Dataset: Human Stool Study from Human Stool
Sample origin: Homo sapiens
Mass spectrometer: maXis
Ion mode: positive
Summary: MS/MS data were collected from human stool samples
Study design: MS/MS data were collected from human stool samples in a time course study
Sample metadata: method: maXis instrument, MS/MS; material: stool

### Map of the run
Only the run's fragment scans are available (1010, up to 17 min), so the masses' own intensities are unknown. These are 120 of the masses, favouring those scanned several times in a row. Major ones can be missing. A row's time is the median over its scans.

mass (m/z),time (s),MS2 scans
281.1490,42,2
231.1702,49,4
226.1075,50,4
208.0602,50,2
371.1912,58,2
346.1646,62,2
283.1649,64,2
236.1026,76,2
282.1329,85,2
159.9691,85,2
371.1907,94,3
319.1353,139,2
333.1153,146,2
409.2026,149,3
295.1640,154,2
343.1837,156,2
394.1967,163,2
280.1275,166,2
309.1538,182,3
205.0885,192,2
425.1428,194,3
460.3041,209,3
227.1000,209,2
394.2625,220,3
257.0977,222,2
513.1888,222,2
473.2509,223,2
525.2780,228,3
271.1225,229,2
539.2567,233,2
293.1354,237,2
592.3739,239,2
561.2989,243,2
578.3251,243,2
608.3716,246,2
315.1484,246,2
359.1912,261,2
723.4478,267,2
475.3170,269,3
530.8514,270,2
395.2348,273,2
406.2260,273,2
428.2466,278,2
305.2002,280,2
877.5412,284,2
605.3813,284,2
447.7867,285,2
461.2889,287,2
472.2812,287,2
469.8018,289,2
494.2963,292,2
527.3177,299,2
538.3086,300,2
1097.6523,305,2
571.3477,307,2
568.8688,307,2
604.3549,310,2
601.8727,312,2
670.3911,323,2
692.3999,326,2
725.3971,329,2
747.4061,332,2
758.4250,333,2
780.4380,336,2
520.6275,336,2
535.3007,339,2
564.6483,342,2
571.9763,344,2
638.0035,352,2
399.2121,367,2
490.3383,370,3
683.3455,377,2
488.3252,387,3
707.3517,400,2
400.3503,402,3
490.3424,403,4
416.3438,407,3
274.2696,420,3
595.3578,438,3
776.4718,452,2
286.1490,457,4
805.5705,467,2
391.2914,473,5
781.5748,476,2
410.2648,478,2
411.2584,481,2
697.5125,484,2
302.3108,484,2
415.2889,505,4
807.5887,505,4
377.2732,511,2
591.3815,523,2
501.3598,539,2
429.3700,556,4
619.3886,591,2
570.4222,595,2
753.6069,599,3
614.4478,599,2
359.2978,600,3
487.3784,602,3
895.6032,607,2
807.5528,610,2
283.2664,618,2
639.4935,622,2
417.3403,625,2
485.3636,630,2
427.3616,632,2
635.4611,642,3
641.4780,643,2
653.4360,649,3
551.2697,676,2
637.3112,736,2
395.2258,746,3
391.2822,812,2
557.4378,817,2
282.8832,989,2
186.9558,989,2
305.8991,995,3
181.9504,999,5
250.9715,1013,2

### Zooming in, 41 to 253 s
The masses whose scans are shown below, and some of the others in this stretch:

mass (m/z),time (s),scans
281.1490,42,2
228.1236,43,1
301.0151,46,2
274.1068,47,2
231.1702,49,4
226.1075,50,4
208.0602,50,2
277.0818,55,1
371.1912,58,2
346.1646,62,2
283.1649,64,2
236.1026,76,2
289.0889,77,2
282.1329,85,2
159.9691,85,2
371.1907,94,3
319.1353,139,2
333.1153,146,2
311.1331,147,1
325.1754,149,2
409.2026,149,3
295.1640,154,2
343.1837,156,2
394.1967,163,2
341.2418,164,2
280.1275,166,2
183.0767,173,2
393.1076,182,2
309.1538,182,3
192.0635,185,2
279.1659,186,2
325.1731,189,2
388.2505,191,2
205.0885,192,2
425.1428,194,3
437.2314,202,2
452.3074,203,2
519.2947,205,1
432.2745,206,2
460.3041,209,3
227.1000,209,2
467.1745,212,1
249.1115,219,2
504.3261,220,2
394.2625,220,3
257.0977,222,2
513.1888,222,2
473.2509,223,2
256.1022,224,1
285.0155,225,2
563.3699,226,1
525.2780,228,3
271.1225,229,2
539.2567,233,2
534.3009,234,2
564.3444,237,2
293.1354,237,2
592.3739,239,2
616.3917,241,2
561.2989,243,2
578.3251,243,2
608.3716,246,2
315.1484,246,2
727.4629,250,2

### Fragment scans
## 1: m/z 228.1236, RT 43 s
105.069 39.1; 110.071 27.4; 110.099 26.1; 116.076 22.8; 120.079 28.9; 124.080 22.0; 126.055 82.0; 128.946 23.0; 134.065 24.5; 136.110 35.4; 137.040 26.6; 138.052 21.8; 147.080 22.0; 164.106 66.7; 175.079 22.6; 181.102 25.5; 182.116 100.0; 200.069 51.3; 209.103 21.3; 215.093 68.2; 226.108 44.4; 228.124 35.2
Ion formula probably C11H18NO4+.

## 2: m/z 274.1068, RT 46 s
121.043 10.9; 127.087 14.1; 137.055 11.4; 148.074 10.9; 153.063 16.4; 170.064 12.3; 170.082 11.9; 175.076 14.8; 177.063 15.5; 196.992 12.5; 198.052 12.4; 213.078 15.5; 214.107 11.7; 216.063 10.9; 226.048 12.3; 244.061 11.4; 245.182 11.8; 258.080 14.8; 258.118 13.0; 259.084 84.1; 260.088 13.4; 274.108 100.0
Ion formula probably C15H16NO4+.

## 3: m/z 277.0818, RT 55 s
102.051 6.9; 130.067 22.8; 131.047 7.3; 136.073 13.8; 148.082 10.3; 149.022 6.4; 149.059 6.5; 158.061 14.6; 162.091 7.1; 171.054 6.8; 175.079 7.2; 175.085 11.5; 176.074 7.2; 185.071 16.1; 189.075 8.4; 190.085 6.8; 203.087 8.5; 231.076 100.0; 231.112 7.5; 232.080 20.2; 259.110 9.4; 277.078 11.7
Likely formula C13H12N2O5 ([M+H]+, ion C13H13N2O5+). This scan alone may not settle the call. Estimated probability 0.74.
Peak formulas, by exact mass:
  m/z 231.076 C12H11N2O3+ loss of CH2O2
  m/z 190.085 C11H12NO2+ loss of C2HNO3
  m/z 185.071 C11H9N2O+ loss of C2H4O4
  m/z 175.085 C10H11N2O+
  m/z 171.054 C10H7N2O+
  m/z 162.091 C10H12NO+
  m/z 158.061 C10H8NO+
  m/z 149.059 C9H9O2+
  m/z 149.022 C8H5O3+

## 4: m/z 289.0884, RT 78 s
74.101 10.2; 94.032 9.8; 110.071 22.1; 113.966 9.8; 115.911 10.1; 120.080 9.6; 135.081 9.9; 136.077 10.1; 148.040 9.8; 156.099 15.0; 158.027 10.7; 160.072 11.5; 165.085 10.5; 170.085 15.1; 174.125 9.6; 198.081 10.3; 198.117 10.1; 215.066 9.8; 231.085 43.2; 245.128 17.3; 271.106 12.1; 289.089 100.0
Formula: undetermined. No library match.

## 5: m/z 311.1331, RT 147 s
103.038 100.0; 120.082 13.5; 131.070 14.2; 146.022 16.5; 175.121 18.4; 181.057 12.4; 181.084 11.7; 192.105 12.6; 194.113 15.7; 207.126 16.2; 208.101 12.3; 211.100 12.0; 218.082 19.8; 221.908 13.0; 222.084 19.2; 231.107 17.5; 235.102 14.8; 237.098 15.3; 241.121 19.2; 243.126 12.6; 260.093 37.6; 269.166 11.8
Losses from the precursor: C6H12O6 to 131.070. By mass alone: 103.038 C4H7O3+. Formula: undetermined. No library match.

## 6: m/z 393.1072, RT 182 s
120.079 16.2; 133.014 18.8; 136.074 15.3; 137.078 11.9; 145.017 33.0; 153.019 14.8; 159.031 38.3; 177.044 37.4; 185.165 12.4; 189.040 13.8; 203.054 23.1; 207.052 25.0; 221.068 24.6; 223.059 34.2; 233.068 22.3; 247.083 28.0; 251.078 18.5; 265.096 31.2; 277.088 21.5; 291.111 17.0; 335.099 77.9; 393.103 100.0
Candidate ion formulas, none certain: C13H21N4O8S+, score 0.11. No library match.

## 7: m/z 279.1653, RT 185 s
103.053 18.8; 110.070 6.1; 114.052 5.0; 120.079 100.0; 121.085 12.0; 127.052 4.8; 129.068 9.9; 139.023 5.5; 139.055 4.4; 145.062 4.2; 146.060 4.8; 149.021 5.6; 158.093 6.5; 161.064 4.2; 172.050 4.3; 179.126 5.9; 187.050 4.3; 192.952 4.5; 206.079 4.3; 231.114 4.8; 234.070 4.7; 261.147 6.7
Candidate ion formulas, none certain: C10H23N4O5+, score 0.08. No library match.

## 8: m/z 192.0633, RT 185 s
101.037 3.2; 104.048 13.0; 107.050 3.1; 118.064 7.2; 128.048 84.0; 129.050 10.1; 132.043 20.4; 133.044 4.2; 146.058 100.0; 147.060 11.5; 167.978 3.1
Likely (2-oxo-2,3-dihydro-1H-indol-3-yl)acetic acid, O=C(O)CC1C(O)=Nc2ccccc21 (C10H9NO3, [M+H]+).

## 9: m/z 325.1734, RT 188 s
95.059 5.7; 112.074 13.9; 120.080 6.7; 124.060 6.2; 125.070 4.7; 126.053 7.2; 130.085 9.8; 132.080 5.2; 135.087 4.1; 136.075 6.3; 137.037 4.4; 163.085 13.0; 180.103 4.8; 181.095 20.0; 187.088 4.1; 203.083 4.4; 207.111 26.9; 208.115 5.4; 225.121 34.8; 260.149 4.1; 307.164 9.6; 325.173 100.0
Ion formula probably C16H25N2O5+. This scan alone may not settle the call. Estimated probability 0.73.
Peak formulas, by exact mass:
  m/z 325.173 C16H25N2O5+ (precursor)
  m/z 307.164 C16H23N2O4+ loss of H2O
  m/z 260.149 C12H22NO5+ loss of C4H3N
  m/z 225.121 C11H17N2O3+
  m/z 207.111 C11H15N2O2+
  m/z 180.103 C10H14NO2+
  m/z 136.075 C8H10NO+
  m/z 132.080 C9H10N+
  m/z 130.085 C6H12NO2+
  m/z 125.070 C6H9N2O+
  m/z 124.060 C3H10NO4+
  m/z 120.080 C8H10N+
  m/z 112.074 C6H10NO+
  m/z 95.059 C5H7N2+

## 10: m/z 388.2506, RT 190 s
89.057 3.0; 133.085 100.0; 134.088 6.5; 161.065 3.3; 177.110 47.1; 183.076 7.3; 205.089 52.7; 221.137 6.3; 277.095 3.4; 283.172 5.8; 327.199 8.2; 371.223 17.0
Tentatively Octaethylene glycol, OCCOCCOCCOCCOCCOCCOCCOCCO (C16H34O9, [M+NH4]+). This scan alone may not settle the call. Estimated probability 0.63.
Ranked candidates for C16H34O9 [M+NH4]+:
  63% Octaethylene glycol, OCCOCCOCCOCCOCCOCCOCCOCCO
  37% none of these
Peak formulas, by exact mass:
  m/z 327.199 C14H31O8+ loss of C2H7NO
  m/z 283.172 C12H27O7+
  m/z 177.110 C8H17O4+
  m/z 133.085 C6H13O3+

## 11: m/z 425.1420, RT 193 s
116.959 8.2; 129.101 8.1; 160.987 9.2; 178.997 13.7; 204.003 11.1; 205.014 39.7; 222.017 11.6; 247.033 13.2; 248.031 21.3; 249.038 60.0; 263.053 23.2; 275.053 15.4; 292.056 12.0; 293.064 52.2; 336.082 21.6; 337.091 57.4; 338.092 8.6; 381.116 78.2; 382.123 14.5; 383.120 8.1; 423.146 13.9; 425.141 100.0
Probably not a sample metabolite as such: iron adduct ion, FeC17H32NO6Na+. Estimated probability 0.68.

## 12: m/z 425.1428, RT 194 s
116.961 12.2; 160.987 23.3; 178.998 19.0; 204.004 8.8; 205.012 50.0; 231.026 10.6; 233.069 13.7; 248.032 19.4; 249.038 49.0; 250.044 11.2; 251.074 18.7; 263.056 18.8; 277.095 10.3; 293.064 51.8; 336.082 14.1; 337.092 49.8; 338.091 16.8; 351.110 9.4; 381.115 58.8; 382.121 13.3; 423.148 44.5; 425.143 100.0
Probably not a sample metabolite as such: iron adduct ion, FeC17H32NO6Na+. Estimated probability 0.68.

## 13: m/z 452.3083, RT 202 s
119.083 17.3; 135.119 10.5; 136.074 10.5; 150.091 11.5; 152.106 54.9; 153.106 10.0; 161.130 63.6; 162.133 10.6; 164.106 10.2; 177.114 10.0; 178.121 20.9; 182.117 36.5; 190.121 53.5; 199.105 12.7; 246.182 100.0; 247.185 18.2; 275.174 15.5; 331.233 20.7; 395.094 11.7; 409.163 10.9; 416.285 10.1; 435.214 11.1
Ion formula probably C24H42N3O5+. Estimated probability 0.70.
Peak formulas, by exact mass:
  m/z 275.174 C16H23N2O2+
  m/z 246.182 C11H24N3O3+
  m/z 182.117 C10H16NO2+
  m/z 178.121 C11H16NO+
  m/z 164.106 C10H14NO+
  m/z 152.106 C9H14NO+
  m/z 150.091 C9H12NO+
  m/z 119.083 C4H11N2O2+

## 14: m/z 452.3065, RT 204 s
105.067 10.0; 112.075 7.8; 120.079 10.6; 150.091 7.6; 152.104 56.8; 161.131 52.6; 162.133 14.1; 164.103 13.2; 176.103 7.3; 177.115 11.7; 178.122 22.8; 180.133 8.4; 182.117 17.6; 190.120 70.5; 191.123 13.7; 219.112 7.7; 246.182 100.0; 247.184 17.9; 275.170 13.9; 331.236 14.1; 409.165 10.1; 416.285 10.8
Ion formula probably C24H42N3O5+. Estimated probability 0.70.
Peak formulas, by exact mass:
  m/z 246.182 C11H24N3O3+
  m/z 219.112 C12H15N2O2+
  m/z 182.117 C10H16NO2+
  m/z 180.133 C6H18N3O3+
  m/z 178.122 C11H16NO+
  m/z 176.103 C6H14N3O3+
  m/z 164.103 C5H14N3O3+
  m/z 161.131 C12H17+
  m/z 152.104 C4H14N3O3+
  m/z 150.091 C9H12NO+
  m/z 112.075 C6H10NO+
  m/z 105.067 C3H9N2O2+

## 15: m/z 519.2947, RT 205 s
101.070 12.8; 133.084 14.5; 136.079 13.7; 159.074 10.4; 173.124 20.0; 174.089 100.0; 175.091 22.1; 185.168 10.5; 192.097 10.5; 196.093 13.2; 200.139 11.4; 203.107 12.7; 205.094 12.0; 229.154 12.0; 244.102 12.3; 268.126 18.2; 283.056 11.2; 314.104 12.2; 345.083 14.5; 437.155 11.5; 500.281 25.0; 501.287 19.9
Losses from the precursor: H2O to 501.287. By mass alone: 101.070 C4H9N2O+. Formula: undetermined. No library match.

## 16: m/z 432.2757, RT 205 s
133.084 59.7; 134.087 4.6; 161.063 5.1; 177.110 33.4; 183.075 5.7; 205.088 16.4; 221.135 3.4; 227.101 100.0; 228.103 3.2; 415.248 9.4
Composition C18H42NO10+; not identified further. Estimated probability 0.94. Class: Organooxygen compounds. This scan alone may not settle the call.
Peak formulas, by exact mass:
  m/z 205.088 C12H13O3+

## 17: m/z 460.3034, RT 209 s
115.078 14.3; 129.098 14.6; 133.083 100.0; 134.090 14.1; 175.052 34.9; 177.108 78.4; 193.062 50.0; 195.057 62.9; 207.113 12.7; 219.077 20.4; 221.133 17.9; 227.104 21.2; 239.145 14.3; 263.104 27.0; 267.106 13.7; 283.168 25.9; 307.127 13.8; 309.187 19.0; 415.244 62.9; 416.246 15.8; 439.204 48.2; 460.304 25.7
Losses from the precursor: C2H7N to 415.244. Formula: undetermined. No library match.

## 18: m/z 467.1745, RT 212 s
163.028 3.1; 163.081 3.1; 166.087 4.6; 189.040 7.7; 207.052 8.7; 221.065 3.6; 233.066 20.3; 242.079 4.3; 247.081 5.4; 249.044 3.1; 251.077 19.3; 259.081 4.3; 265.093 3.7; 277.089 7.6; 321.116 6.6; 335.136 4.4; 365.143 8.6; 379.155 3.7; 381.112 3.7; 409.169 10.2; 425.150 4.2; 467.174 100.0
Losses from the precursor: C5H8O4 to 335.136, C6H10O4 to 321.116. Formula: undetermined. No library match.

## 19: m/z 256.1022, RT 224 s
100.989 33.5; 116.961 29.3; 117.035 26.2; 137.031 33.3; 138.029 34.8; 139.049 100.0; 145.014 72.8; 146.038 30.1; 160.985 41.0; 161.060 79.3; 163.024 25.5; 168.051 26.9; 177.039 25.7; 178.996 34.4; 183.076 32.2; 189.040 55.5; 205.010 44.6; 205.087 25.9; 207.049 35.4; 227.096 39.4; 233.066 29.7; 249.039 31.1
Formula: undetermined. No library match.

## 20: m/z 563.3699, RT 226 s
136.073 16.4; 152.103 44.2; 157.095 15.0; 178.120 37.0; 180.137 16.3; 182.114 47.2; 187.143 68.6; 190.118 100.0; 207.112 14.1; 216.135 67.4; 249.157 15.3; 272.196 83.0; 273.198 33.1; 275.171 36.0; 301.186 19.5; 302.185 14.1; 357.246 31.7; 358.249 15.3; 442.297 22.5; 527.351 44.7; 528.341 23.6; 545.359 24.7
Losses from the precursor: H2O to 545.359, 2 H2O to 527.351. Formula: undetermined. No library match.

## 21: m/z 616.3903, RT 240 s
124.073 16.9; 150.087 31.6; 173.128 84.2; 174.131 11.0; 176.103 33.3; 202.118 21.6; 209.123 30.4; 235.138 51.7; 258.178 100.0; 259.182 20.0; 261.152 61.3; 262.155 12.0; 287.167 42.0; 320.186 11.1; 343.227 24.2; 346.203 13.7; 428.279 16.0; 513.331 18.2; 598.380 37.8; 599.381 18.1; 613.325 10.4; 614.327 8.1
Losses from the precursor: H2O to 598.380. Formula: undetermined. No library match.

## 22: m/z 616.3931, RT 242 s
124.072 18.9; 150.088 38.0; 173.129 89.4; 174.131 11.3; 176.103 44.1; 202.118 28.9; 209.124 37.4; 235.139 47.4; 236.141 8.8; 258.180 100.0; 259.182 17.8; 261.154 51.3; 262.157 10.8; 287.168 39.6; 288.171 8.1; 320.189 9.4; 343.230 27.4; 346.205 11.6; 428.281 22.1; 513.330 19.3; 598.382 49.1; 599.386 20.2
Losses from the precursor: H2O to 598.382. Candidate ion formulas, none certain: C34H54N3O7+, score 0.30. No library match.

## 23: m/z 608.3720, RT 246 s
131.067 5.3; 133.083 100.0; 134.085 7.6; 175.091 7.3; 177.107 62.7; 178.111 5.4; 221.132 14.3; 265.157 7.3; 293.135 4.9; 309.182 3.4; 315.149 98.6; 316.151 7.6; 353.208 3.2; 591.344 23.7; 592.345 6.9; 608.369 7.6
Losses from the precursor: NH3 to 591.344. Candidate ion formulas, none certain: C32H54N3O6S+, score 0.24. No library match.

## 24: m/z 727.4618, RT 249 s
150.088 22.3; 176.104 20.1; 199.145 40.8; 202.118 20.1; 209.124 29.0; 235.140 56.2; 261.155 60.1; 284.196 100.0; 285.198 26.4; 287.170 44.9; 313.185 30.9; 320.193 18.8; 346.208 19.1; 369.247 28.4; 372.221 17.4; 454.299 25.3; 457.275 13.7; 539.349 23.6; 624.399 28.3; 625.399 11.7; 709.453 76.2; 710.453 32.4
Losses from the precursor: H2O to 709.453. Candidate ion formulas, none certain: C40H63N4O8+, score 0.14. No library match.

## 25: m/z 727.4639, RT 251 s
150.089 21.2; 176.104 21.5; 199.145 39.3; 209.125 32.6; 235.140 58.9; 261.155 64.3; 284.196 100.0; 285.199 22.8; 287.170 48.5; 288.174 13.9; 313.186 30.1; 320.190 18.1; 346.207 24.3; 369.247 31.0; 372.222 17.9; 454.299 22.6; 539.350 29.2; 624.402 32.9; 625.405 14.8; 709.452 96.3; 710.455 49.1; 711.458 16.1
Losses from the precursor: H2O to 709.452. Candidate ion formulas, none certain: C40H63N4O8+, score 0.14. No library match.

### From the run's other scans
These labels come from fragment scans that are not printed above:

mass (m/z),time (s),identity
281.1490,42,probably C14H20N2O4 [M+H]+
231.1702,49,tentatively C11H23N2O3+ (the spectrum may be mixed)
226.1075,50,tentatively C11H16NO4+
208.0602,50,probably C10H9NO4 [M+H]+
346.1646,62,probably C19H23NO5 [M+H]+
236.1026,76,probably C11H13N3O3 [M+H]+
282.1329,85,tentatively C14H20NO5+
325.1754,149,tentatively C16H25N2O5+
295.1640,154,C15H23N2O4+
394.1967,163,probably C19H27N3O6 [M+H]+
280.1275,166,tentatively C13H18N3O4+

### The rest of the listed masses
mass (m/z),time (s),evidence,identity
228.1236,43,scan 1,tentatively C11H18NO4+
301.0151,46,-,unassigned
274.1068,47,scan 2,tentatively C15H16NO4+
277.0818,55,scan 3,probably C13H12N2O5 [M+H]+
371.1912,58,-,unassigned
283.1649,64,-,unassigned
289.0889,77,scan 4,unassigned
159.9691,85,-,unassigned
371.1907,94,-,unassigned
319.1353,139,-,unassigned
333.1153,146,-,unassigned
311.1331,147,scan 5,unassigned
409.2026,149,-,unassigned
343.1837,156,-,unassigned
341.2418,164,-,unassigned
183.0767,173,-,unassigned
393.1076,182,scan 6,unassigned
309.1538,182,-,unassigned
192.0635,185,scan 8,"likely (2-oxo-2,3-dihydro-1H-indol-3-yl)acetic acid, C10H9NO3 [M+H]+"
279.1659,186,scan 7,unassigned
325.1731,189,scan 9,tentatively C16H25N2O5+
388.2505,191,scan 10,"tentatively Octaethylene glycol, C16H34O9 [M+NH4]+, usually a lab contaminant"
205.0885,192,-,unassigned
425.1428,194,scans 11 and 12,probably an iron adduct ion
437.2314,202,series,"probably an ethoxylated polymer, in a series with steps of C2H4O"
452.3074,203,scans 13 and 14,tentatively C24H42N3O5+
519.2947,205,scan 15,unassigned
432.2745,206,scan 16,"probably C18H42NO10+, in a PEG-type series, so probably a contaminant"
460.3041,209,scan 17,unassigned
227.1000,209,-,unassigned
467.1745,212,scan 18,unassigned
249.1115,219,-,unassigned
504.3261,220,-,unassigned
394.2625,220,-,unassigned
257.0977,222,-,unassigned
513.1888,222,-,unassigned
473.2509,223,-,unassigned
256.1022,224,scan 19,unassigned
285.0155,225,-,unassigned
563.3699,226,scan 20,unassigned
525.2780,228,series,"probably an ethoxylated polymer, in a series with steps of C2H4O"
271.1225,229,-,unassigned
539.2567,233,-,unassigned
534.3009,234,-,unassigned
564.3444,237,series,"probably an ethoxylated polymer, in a series with steps of C2H4O"
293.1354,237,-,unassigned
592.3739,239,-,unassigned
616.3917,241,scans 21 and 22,unassigned
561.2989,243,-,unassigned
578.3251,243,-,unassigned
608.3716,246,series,"probably an ethoxylated polymer, in a series with steps of C2H4O"
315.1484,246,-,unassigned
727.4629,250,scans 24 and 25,unassigned